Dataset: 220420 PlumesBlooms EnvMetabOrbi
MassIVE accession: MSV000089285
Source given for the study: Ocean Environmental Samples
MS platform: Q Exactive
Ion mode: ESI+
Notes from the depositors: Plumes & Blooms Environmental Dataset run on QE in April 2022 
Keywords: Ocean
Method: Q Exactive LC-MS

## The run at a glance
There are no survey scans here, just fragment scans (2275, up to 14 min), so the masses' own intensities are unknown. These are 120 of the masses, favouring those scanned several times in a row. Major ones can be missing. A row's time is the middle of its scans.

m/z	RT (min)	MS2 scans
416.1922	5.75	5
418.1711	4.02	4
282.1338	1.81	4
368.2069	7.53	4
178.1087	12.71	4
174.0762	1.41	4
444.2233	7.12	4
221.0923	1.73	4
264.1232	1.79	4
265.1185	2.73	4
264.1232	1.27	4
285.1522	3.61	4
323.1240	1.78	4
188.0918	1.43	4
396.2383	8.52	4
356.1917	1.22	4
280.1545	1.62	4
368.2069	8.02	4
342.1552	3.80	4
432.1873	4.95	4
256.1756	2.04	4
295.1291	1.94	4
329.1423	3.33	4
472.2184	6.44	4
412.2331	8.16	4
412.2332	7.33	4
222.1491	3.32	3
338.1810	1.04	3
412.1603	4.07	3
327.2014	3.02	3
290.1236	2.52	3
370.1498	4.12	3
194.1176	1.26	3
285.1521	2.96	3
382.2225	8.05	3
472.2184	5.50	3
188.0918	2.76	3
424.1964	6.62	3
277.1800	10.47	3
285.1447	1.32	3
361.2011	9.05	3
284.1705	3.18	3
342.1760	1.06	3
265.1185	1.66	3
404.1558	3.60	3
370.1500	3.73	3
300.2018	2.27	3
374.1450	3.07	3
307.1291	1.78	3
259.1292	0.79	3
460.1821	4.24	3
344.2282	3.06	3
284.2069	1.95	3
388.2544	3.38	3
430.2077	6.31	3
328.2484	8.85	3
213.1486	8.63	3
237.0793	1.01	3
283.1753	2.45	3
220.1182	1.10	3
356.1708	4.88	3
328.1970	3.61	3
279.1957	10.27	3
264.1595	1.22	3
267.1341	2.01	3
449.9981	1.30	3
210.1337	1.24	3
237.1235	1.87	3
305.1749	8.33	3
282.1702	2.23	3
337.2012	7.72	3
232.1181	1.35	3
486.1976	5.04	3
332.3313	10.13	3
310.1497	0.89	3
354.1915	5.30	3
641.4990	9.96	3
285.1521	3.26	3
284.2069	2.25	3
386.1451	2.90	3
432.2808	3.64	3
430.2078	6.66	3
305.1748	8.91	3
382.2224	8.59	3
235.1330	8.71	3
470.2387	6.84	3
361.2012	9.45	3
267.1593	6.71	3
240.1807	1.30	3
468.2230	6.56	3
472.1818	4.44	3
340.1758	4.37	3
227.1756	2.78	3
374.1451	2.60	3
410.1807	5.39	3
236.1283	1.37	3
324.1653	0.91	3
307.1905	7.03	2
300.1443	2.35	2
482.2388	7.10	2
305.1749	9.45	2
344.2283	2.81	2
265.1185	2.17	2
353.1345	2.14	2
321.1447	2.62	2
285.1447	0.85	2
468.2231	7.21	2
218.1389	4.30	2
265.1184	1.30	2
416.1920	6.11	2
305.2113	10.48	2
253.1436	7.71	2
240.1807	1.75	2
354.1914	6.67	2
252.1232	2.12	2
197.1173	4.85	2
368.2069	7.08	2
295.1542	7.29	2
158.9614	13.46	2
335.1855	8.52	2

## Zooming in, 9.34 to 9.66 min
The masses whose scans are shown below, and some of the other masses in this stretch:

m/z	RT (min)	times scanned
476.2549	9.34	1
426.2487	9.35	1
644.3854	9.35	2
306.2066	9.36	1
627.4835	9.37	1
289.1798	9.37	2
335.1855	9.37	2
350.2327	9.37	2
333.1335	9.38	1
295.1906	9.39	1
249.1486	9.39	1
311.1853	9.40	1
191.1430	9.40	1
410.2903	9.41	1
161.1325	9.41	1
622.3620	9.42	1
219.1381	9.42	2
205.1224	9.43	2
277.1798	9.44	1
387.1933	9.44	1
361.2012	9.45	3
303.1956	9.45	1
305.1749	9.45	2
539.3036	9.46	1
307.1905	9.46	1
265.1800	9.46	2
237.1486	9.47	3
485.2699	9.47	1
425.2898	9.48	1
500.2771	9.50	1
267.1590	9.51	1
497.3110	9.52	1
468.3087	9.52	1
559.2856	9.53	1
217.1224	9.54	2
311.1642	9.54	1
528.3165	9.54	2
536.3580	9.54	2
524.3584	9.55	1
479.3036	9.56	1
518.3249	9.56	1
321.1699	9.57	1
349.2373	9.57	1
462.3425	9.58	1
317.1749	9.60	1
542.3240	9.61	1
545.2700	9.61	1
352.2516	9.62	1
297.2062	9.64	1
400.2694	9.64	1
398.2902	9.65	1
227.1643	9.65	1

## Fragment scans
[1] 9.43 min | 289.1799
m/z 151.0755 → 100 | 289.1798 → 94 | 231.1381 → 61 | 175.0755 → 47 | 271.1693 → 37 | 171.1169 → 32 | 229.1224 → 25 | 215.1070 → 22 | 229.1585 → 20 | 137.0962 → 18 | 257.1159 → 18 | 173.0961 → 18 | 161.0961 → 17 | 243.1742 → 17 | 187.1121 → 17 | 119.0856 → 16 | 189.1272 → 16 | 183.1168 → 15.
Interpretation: The ion is C18H25O3+. (p = 1.00).
Annotated peaks: 119.0856: C9H11+ (C9H14O3 lost); 137.0962: C9H13O+ (C9H12O2 lost); 151.0755: C9H11O2+ (C9H14O lost); 161.0961: C11H13O+ (C7H12O2 lost); 171.1169: C13H15+ (C5H10O3 lost); 173.0961: C12H13O+ (C6H12O2 lost); 175.0755: C11H11O2+ (C7H14O lost); 183.1168: C14H15+ (C4H10O3 lost); 187.1121: C13H15O+ (C5H10O2 lost); 189.1272: C13H17O+ (C5H8O2 lost); 215.1070: C14H15O2+ (C4H10O lost); 229.1224: C15H17O2+ (C3H8O lost); 229.1585: C16H21O+ (C2H4O2 lost); 231.1381: C15H19O2+ (C3H6O lost); 243.1742: C17H23O+ (CH2O2 lost); 271.1693: C18H23O2+ (H2O lost); 289.1798: C18H25O3+ precursor

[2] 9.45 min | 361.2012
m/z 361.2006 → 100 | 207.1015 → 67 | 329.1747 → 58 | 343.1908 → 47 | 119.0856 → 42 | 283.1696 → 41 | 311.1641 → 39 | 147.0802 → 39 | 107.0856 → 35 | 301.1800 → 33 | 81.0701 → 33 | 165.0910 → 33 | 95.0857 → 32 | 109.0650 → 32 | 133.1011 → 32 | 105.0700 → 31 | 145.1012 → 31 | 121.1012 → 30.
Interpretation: The ion is C21H29O5+. (p = 1.00).
Annotated peaks: 81.0701: C6H9+; 95.0857: C7H11+; 105.0700: C8H9+; 107.0856: C8H11+; 109.0650: C7H9O+; 119.0856: C9H11+; 121.1012: C9H13+; 147.0802: C10H11O+; 165.0910: C10H13O2+ (C11H16O3 lost); 207.1015: C12H15O3+ (C9H14O2 lost); 283.1696: C19H23O2+ (C2H6O3 lost); 301.1800: C19H25O3+ (C2H4O2 lost); 311.1641: C20H23O3+; 329.1747: C20H25O4+ (CH4O lost); 343.1908: C21H27O4+ (H2O lost); 361.2006: C21H29O5+ precursor

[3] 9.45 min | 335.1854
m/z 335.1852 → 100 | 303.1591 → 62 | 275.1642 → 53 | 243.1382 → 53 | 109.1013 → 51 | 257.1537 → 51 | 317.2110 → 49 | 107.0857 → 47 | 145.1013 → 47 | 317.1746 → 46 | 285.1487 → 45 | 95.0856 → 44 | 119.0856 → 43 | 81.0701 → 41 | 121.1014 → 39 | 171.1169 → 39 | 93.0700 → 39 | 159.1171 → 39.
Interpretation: The ion is C19H27O5+. (p = 1.00).
Annotated peaks: 81.0701: C6H9+; 93.0700: C7H9+; 95.0856: C7H11+; 107.0857: C8H11+; 109.1013: C8H13+; 119.0856: C9H11+; 121.1014: C9H13+; 159.1171: C12H15+ (C7H12O5 lost); 171.1169: C13H15+ (C6H12O5 lost); 243.1382: C16H19O2+ (C3H8O3 lost); 257.1537: C17H21O2+ (C2H6O3 lost); 275.1642: C17H23O3+ (C2H4O2 lost); 285.1487: C18H21O3+; 303.1591: C18H23O4+ (CH4O lost); 317.1746: C19H25O4+ (H2O lost); 335.1852: C19H27O5+ precursor

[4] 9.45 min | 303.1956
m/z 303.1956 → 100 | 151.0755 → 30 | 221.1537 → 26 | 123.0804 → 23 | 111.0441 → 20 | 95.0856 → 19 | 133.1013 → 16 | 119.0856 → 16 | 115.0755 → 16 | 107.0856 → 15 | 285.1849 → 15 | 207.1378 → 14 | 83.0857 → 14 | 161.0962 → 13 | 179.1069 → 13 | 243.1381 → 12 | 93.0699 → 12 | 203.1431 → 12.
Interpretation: The ion is C19H27O3+. (p = 1.00).
Annotated peaks: 83.0857: C6H11+; 93.0699: C7H9+; 95.0856: C7H11+; 107.0856: C8H11+ (C11H16O3 lost); 111.0441: C6H7O2+ (C13H20O lost); 115.0755: C6H11O2+ (C13H16O lost); 119.0856: C9H11+ (C10H16O3 lost); 123.0804: C8H11O+ (C11H16O2 lost); 151.0755: C9H11O2+ (C10H16O lost); 161.0962: C11H13O+ (C8H14O2 lost); 179.1069: C11H15O2+ (C8H12O lost); 203.1431: C14H19O+ (C5H8O2 lost); 207.1378: C13H19O2+ (C6H8O lost); 221.1537: C14H21O2+ (C5H6O lost); 243.1381: C16H19O2+ (C3H8O lost); 285.1849: C19H25O2+ (H2O lost); 303.1956: C19H27O3+ precursor

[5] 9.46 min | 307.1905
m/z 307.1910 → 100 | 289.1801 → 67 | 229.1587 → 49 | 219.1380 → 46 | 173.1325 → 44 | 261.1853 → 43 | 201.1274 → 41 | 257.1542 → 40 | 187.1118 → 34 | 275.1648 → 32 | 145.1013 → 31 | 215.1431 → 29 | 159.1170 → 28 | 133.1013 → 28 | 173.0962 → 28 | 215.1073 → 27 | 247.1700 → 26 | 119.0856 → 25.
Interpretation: The ion is C18H27O4+. (p = 1.00).
Annotated peaks: 119.0856: C9H11+ (C9H16O4 lost); 159.1170: C12H15+ (C6H12O4 lost); 173.0962: C12H13O+ (C6H14O3 lost); 173.1325: C13H17+ (C5H10O4 lost); 187.1118: C13H15O+ (C5H12O3 lost); 201.1274: C14H17O+ (C4H10O3 lost); 215.1431: C15H19O+ (C3H8O3 lost); 219.1380: C14H19O2+ (C4H8O2 lost); 229.1587: C16H21O+ (C2H6O3 lost); 247.1700: C16H23O2+ (C2H4O2 lost); 257.1542: C17H21O2+; 261.1853: C17H25O2+ (CH2O2 lost); 275.1648: C17H23O3+ (CH4O lost); 289.1801: C18H25O3+ (H2O lost); 307.1910: C18H27O4+ precursor

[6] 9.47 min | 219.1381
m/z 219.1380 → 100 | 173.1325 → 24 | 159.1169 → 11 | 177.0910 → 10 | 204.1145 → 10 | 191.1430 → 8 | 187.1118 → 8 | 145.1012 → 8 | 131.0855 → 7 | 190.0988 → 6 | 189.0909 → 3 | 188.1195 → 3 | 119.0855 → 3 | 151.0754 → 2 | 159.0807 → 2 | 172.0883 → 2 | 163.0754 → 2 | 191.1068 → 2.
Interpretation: The ion is C14H19O2+. (p = 1.00).
Annotated peaks: 119.0855: C9H11+ (C5H8O2 lost); 131.0855: C10H11+ (C4H8O2 lost); 151.0754: C9H11O2+ (C5H8 lost); 159.0807: C11H11O+ (C3H8O lost); 159.1169: C12H15+ (C2H4O2 lost); 163.0754: C10H11O2+ (C4H8 lost); 173.1325: C13H17+ (CH2O2 lost); 177.0910: C11H13O2+ (C3H6 lost); 187.1118: C13H15O+ (CH4O lost); 188.1195: C13H16O+•; 189.0909: C12H13O2+ (C2H6 lost); 190.0988: C12H14O2+•; 191.1068: C12H15O2+ (C2H4 lost); 191.1430: C13H19O+ (CO lost); 204.1145: C13H16O2+•; 219.1380: C14H19O2+ precursor

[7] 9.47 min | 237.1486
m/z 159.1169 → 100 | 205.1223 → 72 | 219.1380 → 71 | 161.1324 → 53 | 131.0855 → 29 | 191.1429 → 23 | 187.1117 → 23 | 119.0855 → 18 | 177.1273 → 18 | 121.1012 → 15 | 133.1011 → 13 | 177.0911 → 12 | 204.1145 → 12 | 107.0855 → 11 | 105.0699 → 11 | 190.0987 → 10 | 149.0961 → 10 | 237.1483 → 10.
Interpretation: Likely formula C14H20O3 ([M+H]+, ion C14H21O3+). (p = 0.90).
Annotated peaks: 105.0699: C8H9+ (C6H12O3 lost); 107.0855: C8H11+ (C6H10O3 lost); 119.0855: C9H11+ (C5H10O3 lost); 121.1012: C9H13+ (C5H8O3 lost); 131.0855: C10H11+ (C4H10O3 lost); 149.0961: C10H13O+ (C4H8O2 lost); 159.1169: C12H15+ (C2H6O3 lost); 161.1324: C12H17+ (C2H4O3 lost); 177.0911: C11H13O2+ (C3H8O lost); 177.1273: C12H17O+ (C2H4O2 lost); 187.1117: C13H15O+; 190.0987: C12H14O2+•; 191.1429: C13H19O+ (CH2O2 lost); 204.1145: C13H16O2+•; 205.1223: C13H17O2+ (CH4O lost); 219.1380: C14H19O2+ (H2O lost); 237.1483: C14H21O3+ precursor

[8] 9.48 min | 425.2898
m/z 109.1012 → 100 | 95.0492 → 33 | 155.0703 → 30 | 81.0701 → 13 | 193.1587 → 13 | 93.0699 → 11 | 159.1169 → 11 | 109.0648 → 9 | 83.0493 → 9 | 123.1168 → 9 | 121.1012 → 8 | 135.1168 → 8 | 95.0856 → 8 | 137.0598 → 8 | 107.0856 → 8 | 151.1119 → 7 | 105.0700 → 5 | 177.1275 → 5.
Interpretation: The ion is C24H41O6+. (p = 1.00).
Annotated peaks: 81.0701: C6H9+; 83.0493: C5H7O+; 93.0699: C7H9+; 95.0492: C6H7O+; 95.0856: C7H11+; 105.0700: C8H9+; 107.0856: C8H11+; 109.0648: C7H9O+; 109.1012: C8H13+; 121.1012: C9H13+; 123.1168: C9H15+; 135.1168: C10H15+; 137.0598: C8H9O2+; 151.1119: C10H15O+; 155.0703: C8H11O3+; 159.1169: C12H15+; 177.1275: C12H17O+; 193.1587: C13H21O+

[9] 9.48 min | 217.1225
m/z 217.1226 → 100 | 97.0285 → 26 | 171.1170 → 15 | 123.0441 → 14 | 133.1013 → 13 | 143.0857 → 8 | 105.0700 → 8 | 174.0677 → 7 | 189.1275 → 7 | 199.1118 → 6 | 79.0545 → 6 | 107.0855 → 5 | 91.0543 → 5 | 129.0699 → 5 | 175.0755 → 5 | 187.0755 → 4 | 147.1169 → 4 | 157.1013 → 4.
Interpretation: The ion is C14H17O2+. (p = 1.00).
Annotated peaks: 79.0545: C6H7+ (C8H10O2 lost); 91.0543: C7H7+ (C7H10O2 lost); 97.0285: C5H5O2+ (C9H12 lost); 105.0700: C8H9+ (C6H8O2 lost); 107.0855: C8H11+ (C6H6O2 lost); 123.0441: C7H7O2+ (C7H10 lost); 129.0699: C10H9+ (C4H8O2 lost); 143.0857: C11H11+ (C3H6O2 lost); 147.1169: C11H15+ (C3H2O2 lost); 157.1013: C12H13+ (C2H4O2 lost); 171.1170: C13H15+ (CH2O2 lost); 174.0677: C11H10O2+•; 175.0755: C11H11O2+ (C3H6 lost); 187.0755: C12H11O2+ (C2H6 lost); 189.1275: C13H17O+ (CO lost); 199.1118: C14H15O+ (H2O lost); 217.1226: C14H17O2+ precursor

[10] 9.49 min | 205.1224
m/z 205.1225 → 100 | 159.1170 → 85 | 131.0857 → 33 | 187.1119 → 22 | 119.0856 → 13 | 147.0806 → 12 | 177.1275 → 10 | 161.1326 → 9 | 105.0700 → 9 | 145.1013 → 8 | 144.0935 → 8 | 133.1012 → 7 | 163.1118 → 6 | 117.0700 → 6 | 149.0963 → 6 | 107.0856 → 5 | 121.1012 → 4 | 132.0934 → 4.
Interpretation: The ion is C13H17O2+. (p = 1.00).
Annotated peaks: 105.0700: C8H9+ (C5H8O2 lost); 107.0856: C8H11+ (C5H6O2 lost); 117.0700: C9H9+ (C4H8O2 lost); 119.0856: C9H11+ (C4H6O2 lost); 121.1012: C9H13+ (C4H4O2 lost); 131.0857: C10H11+ (C3H6O2 lost); 147.0806: C10H11O+ (C3H6O lost); 149.0963: C10H13O+ (C3H4O lost); 159.1170: C12H15+ (CH2O2 lost); 161.1326: C12H17+ (CO2 lost); 163.1118: C11H15O+ (C2H2O lost); 177.1275: C12H17O+ (CO lost); 187.1119: C13H15O+ (H2O lost); 205.1225: C13H17O2+ precursor

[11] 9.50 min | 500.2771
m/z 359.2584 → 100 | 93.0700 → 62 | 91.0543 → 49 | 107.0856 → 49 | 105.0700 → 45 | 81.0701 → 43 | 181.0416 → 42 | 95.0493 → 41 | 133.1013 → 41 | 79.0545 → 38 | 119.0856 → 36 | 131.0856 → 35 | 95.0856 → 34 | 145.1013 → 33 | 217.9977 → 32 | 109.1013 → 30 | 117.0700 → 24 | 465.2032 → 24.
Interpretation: Level 3: LPE 20:5 | C25H42NO7P | [M+H]+.
Annotated peaks: 79.0545: C6H7+; 81.0701: C6H9+; 91.0543: C7H7+; 93.0700: C7H9+; 95.0493: C6H7O+; 95.0856: C7H11+; 105.0700: C8H9+; 107.0856: C8H11+; 109.1013: C8H13+; 117.0700: C9H9+; 119.0856: C9H11+; 131.0856: C10H11+; 217.9977: C7H7O6P+•; 359.2584: C23H35O3+ (C2H8NO4P lost)

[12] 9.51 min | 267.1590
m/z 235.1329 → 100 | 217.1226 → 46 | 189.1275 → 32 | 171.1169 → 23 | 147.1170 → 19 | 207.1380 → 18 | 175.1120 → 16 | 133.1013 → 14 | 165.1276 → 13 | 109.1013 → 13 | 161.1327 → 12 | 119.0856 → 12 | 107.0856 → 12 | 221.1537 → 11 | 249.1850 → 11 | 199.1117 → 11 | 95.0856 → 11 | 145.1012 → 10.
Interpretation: The ion is C15H23O4+. (p = 1.00).
Annotated peaks: 95.0856: C7H11+ (C8H12O4 lost); 107.0856: C8H11+ (C7H12O4 lost); 109.1013: C8H13+ (C7H10O4 lost); 119.0856: C9H11+ (C6H12O4 lost); 147.1170: C11H15+ (C4H8O4 lost); 161.1327: C12H17+ (C3H6O4 lost); 165.1276: C11H17O+ (C4H6O3 lost); 171.1169: C13H15+; 175.1120: C12H15O+ (C3H8O3 lost); 189.1275: C13H17O+ (C2H6O3 lost); 199.1117: C14H15O+; 207.1380: C13H19O2+ (C2H4O2 lost); 217.1226: C14H17O2+; 221.1537: C14H21O2+ (CH2O2 lost); 235.1329: C14H19O3+ (CH4O lost)

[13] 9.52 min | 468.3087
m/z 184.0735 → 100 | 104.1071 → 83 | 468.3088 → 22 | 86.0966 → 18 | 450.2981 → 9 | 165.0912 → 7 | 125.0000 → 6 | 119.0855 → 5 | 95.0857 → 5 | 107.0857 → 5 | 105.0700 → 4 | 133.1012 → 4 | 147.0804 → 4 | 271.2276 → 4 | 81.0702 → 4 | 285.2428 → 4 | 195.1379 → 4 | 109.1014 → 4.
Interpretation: Lipid: LPC 14:0 (C22H46NO7P, [M+H]+). The spectrum gives chain length, not branching or attachment site.
Annotated peaks: 86.0966: C5H12N+; 95.0857: C7H11+; 104.1071: C5H14NO+; 105.0700: C8H9+; 107.0857: C8H11+; 119.0855: C9H11+; 125.0000: C2H6O4P+; 165.0912: C10H13O2+; 184.0735: C5H15NO4P+; 450.2981: C22H45NO6P+ (H2O lost); 468.3088: C22H47NO7P+ precursor

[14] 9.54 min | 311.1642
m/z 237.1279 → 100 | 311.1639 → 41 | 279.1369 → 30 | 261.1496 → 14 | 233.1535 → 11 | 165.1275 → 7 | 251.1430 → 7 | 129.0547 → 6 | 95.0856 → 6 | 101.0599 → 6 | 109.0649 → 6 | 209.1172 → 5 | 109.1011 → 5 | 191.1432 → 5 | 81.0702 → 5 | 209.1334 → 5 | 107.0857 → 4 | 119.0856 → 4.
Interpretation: The ion is C20H23O3+. (p = 0.99).
Annotated peaks: 81.0702: C6H9+; 95.0856: C7H11+; 101.0599: C5H9O2+; 107.0857: C8H11+; 109.0649: C7H9O+; 109.1011: C8H13+; 119.0856: C9H11+ (C11H12O3 lost); 129.0547: C6H9O3+ (C14H14 lost); 165.1275: C11H17O+ (C9H6O2 lost); 191.1432: C13H19O+ (C7H4O2 lost); 209.1172: C12H17O3+ (C8H6 lost); 209.1334: C16H17+ (C4H6O3 lost); 237.1279: C17H17O+ (C3H6O2 lost); 251.1430: C18H19O+ (C2H4O2 lost); 261.1496: C16H21O3+ (C4H2 lost); 311.1639: C20H23O3+ precursor

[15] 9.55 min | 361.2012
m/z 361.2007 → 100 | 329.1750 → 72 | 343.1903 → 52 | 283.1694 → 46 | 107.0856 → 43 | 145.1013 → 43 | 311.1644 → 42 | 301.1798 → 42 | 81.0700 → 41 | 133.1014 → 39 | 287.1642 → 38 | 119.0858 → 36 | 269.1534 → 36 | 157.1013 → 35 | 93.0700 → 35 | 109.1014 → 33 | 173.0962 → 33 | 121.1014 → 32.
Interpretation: The ion is C21H29O5+. (p = 1.00).
Annotated peaks: 81.0700: C6H9+; 93.0700: C7H9+; 107.0856: C8H11+; 109.1014: C8H13+; 119.0858: C9H11+; 121.1014: C9H13+; 157.1013: C12H13+; 173.0962: C12H13O+ (C9H16O4 lost); 269.1534: C18H21O2+ (C3H8O3 lost); 283.1694: C19H23O2+ (C2H6O3 lost); 287.1642: C18H23O3+ (C3H6O2 lost); 301.1798: C19H25O3+ (C2H4O2 lost); 311.1644: C20H23O3+; 329.1750: C20H25O4+ (CH4O lost); 343.1903: C21H27O4+ (H2O lost); 361.2007: C21H29O5+ precursor

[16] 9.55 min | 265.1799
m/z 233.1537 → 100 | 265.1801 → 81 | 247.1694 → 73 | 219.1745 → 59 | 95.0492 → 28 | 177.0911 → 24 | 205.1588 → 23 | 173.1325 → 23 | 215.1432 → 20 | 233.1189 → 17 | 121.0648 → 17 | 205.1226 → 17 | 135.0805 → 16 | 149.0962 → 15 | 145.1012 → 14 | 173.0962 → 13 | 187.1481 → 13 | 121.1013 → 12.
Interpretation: Likely formula C16H24O3 ([M+H]+, ion C16H25O3+). (p = 0.86).
Annotated peaks: 95.0492: C6H7O+ (C10H18O2 lost); 121.0648: C8H9O+ (C8H16O2 lost); 121.1013: C9H13+ (C7H12O3 lost); 135.0805: C9H11O+ (C7H14O2 lost); 149.0962: C10H13O+ (C6H12O2 lost); 173.1325: C13H17+ (C3H8O3 lost); 177.0911: C11H13O2+ (C5H12O lost); 187.1481: C14H19+ (C2H6O3 lost); 205.1226: C13H17O2+ (C3H8O lost); 205.1588: C14H21O+ (C2H4O2 lost); 215.1432: C15H19O+; 219.1745: C15H23O+ (CH2O2 lost); 233.1537: C15H21O2+ (CH4O lost); 247.1694: C16H23O2+ (H2O lost); 265.1801: C16H25O3+ precursor

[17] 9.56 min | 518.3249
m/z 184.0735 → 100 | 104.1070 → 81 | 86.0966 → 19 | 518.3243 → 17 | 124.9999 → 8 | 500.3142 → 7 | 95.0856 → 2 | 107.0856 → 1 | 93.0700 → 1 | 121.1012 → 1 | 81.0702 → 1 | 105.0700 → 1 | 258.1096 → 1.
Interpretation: Lipid: LPC 18:3 (C26H48NO7P, [M+H]+). The chain is known only by its carbons and double bonds.
Annotated peaks: 86.0966: C5H12N+; 104.1070: C5H14NO+; 124.9999: C2H6O4P+; 184.0735: C5H15NO4P+; 500.3142: C26H47NO6P+ (H2O lost); 518.3243: C26H49NO7P+ precursor

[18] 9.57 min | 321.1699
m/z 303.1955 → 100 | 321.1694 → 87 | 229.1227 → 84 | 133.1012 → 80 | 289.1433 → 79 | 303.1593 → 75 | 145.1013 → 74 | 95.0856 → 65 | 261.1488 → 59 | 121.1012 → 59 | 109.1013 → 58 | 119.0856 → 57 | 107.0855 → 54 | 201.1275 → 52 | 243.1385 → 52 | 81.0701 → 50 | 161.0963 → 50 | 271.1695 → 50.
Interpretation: The ion is C18H25O5+. (p = 1.00).
Annotated peaks: 81.0701: C6H9+; 95.0856: C7H11+; 107.0855: C8H11+; 109.1013: C8H13+; 119.0856: C9H11+; 121.1012: C9H13+; 161.0963: C11H13O+ (C7H12O4 lost); 201.1275: C14H17O+ (C4H8O4 lost); 229.1227: C15H17O2+ (C3H8O3 lost); 243.1385: C16H19O2+ (C2H6O3 lost); 261.1488: C16H21O3+ (C2H4O2 lost); 289.1433: C17H21O4+ (CH4O lost); 303.1593: C18H23O4+ (H2O lost); 321.1694: C18H25O5+ precursor

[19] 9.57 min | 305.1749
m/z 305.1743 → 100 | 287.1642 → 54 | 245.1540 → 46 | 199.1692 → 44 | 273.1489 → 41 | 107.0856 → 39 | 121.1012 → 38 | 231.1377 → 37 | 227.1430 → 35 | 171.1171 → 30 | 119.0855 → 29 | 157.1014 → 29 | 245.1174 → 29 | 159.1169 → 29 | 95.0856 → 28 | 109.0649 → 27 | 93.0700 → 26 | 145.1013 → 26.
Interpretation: The ion is C18H25O4+. (p = 1.00).
Annotated peaks: 93.0700: C7H9+; 95.0856: C7H11+; 107.0856: C8H11+ (C10H14O4 lost); 109.0649: C7H9O+ (C11H16O3 lost); 119.0855: C9H11+ (C9H14O4 lost); 121.1012: C9H13+ (C9H12O4 lost); 157.1014: C12H13+ (C6H12O4 lost); 159.1169: C12H15+ (C6H10O4 lost); 171.1171: C13H15+ (C5H10O4 lost); 227.1430: C16H19O+ (C2H6O3 lost); 231.1377: C15H19O2+ (C3H6O2 lost); 245.1174: C15H17O3+ (C3H8O lost); 245.1540: C16H21O2+ (C2H4O2 lost); 273.1489: C17H21O3+ (CH4O lost); 287.1642: C18H23O3+ (H2O lost); 305.1743: C18H25O4+ precursor

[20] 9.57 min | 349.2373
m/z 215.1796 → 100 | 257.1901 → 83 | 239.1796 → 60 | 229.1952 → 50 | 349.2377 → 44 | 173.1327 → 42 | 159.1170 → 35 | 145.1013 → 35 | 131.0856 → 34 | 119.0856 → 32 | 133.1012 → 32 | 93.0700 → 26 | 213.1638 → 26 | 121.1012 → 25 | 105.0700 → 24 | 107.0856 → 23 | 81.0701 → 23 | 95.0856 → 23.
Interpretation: The ion is C21H33O4+. (p = 1.00).
Annotated peaks: 81.0701: C6H9+; 93.0700: C7H9+; 95.0856: C7H11+; 105.0700: C8H9+; 107.0856: C8H11+; 119.0856: C9H11+; 121.1012: C9H13+; 131.0856: C10H11+; 159.1170: C12H15+ (C9H18O4 lost); 173.1327: C13H17+ (C8H16O4 lost); 213.1638: C16H21+ (C5H12O4 lost); 215.1796: C16H23+ (C5H10O4 lost); 229.1952: C17H25+ (C4H8O4 lost); 239.1796: C18H23+; 257.1901: C18H25O+ (C3H8O3 lost); 349.2377: C21H33O4+ precursor

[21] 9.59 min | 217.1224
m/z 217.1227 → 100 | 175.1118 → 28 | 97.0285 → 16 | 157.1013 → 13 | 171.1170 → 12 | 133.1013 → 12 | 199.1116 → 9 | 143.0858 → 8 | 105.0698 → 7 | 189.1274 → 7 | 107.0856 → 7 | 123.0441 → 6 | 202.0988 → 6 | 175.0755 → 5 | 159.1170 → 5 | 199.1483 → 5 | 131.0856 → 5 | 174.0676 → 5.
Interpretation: The ion is C14H17O2+. (p = 1.00).
Annotated peaks: 97.0285: C5H5O2+ (C9H12 lost); 105.0698: C8H9+ (C6H8O2 lost); 107.0856: C8H11+ (C6H6O2 lost); 123.0441: C7H7O2+ (C7H10 lost); 131.0856: C10H11+ (C4H6O2 lost); 143.0858: C11H11+ (C3H6O2 lost); 157.1013: C12H13+ (C2H4O2 lost); 159.1170: C12H15+ (C2H2O2 lost); 171.1170: C13H15+ (CH2O2 lost); 174.0676: C11H10O2+•; 175.0755: C11H11O2+ (C3H6 lost); 175.1118: C12H15O+ (C2H2O lost); 189.1274: C13H17O+ (CO lost); 199.1116: C14H15O+ (H2O lost); 202.0988: C13H14O2+•; 217.1227: C14H17O2+ precursor

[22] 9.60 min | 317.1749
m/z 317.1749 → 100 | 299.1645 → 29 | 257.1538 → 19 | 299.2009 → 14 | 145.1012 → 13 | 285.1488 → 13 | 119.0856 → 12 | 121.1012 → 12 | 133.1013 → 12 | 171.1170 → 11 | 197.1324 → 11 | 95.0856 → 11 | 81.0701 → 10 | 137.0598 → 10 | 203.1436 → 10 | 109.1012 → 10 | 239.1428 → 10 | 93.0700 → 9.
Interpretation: The ion is C19H25O4+. (p = 0.99).
Annotated peaks: 81.0701: C6H9+; 93.0700: C7H9+; 95.0856: C7H11+; 109.1012: C8H13+; 119.0856: C9H11+ (C10H14O4 lost); 121.1012: C9H13+ (C10H12O4 lost); 137.0598: C8H9O2+ (C11H16O2 lost); 171.1170: C13H15+ (C6H10O4 lost); 197.1324: C15H17+ (C4H8O4 lost); 203.1436: C14H19O+ (C5H6O3 lost); 239.1428: C17H19O+ (C2H6O3 lost); 257.1538: C17H21O2+ (C2H4O2 lost); 285.1488: C18H21O3+ (CH4O lost); 299.1645: C19H23O3+ (H2O lost); 317.1749: C19H25O4+ precursor

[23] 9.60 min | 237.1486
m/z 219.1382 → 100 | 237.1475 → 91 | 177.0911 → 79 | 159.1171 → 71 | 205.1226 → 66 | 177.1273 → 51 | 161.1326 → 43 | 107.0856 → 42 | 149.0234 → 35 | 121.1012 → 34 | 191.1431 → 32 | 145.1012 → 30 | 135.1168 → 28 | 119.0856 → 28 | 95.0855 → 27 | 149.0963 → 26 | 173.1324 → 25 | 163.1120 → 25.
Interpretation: Likely formula C14H20O3 ([M+H]+, ion C14H21O3+). (p = 0.87).
Annotated peaks: 95.0855: C7H11+ (C7H10O3 lost); 107.0856: C8H11+ (C6H10O3 lost); 119.0856: C9H11+ (C5H10O3 lost); 121.1012: C9H13+ (C5H8O3 lost); 135.1168: C10H15+ (C4H6O3 lost); 149.0963: C10H13O+ (C4H8O2 lost); 159.1171: C12H15+ (C2H6O3 lost); 161.1326: C12H17+ (C2H4O3 lost); 163.1120: C11H15O+ (C3H6O2 lost); 173.1324: C13H17+ (CH2O2 + H2O lost); 177.0911: C11H13O2+ (C3H8O lost); 177.1273: C12H17O+ (C2H4O2 lost); 191.1431: C13H19O+ (CH2O2 lost); 205.1226: C13H17O2+ (CH4O lost); 219.1382: C14H19O2+ (H2O lost); 237.1475: C14H21O3+ precursor

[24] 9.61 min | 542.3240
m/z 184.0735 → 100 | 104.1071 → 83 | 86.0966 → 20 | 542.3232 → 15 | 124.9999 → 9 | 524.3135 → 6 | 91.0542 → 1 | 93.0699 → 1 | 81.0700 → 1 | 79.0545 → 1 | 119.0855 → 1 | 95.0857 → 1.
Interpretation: LPC 20:5, C28H48NO7P, [M+H]+; lysophosphatidylcholine by its class-specific fragments.
Annotated peaks: 86.0966: C5H12N+; 104.1071: C5H14NO+; 124.9999: C2H6O4P+; 184.0735: C5H15NO4P+; 524.3135: C28H47NO6P+ (H2O lost); 542.3232: C28H49NO7P+ precursor

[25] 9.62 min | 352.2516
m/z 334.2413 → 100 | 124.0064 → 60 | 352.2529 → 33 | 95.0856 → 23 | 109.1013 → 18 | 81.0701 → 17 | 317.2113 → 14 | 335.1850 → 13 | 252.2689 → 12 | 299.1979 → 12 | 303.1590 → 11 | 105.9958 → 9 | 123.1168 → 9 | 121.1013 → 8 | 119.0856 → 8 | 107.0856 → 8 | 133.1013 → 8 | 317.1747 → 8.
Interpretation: Likely formula C17H37NO4S ([M+H]+, ion C17H38NO4S+). (p = 0.90). Likely class: Organic sulfonic acids and derivatives.
Annotated peaks: 81.0701: C6H9+; 95.0856: C7H11+; 105.9958: C2H4NO2S+; 107.0856: C8H11+; 109.1013: C8H13+; 119.0856: C9H11+; 121.1013: C9H13+; 123.1168: C9H15+; 124.0064: C2H6NO3S+; 252.2689: C17H34N+; 334.2413: C17H36NO3S+ (H2O lost); 352.2529: C17H38NO4S+ precursor

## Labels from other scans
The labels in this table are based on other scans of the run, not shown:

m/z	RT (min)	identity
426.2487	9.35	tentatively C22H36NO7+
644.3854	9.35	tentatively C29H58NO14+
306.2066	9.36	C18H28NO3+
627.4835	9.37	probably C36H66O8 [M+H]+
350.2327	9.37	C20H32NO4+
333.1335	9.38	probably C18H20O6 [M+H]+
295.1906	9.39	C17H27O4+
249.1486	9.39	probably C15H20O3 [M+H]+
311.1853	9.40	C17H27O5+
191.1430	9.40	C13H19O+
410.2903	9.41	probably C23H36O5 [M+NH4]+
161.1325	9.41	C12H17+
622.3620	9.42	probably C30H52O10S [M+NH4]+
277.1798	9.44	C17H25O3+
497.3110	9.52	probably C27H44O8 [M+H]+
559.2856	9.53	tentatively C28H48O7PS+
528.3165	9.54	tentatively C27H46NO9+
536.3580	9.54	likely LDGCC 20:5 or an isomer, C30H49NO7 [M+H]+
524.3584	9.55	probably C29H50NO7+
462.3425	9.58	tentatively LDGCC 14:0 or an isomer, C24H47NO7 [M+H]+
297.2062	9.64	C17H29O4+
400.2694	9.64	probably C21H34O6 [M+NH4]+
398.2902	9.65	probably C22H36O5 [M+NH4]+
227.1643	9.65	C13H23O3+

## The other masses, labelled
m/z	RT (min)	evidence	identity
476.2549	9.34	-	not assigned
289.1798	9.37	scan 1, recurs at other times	C18H25O3+ (perhaps background, or a peak's tail)
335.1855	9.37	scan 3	C19H27O5+
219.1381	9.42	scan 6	C14H19O2+
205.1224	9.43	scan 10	C13H17O2+
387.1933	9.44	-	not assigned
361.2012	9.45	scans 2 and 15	C21H29O5+
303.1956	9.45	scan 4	C19H27O3+
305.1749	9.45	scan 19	C18H25O4+
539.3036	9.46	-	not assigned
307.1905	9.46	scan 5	C18H27O4+
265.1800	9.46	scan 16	probably C16H24O3 [M+H]+
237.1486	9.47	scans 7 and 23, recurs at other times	probably C14H20O3 [M+H]+ (perhaps background, or a peak's tail)
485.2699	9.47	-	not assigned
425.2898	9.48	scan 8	C24H41O6+
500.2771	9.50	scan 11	LPE 20:5, C25H42NO7P [M+H]+
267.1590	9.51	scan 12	C15H23O4+
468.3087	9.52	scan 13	LPC 14:0, C22H46NO7P [M+H]+
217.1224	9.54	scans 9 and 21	C14H17O2+
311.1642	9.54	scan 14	C20H23O3+
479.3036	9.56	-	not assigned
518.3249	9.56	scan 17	LPC 18:3, C26H48NO7P [M+H]+
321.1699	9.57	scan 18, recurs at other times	C18H25O5+ (perhaps background, or a peak's tail)
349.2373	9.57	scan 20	C21H33O4+
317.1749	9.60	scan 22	C19H25O4+
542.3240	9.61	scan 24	LPC 20:5, C28H48NO7P [M+H]+
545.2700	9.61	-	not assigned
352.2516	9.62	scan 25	probably C17H37NO4S [M+H]+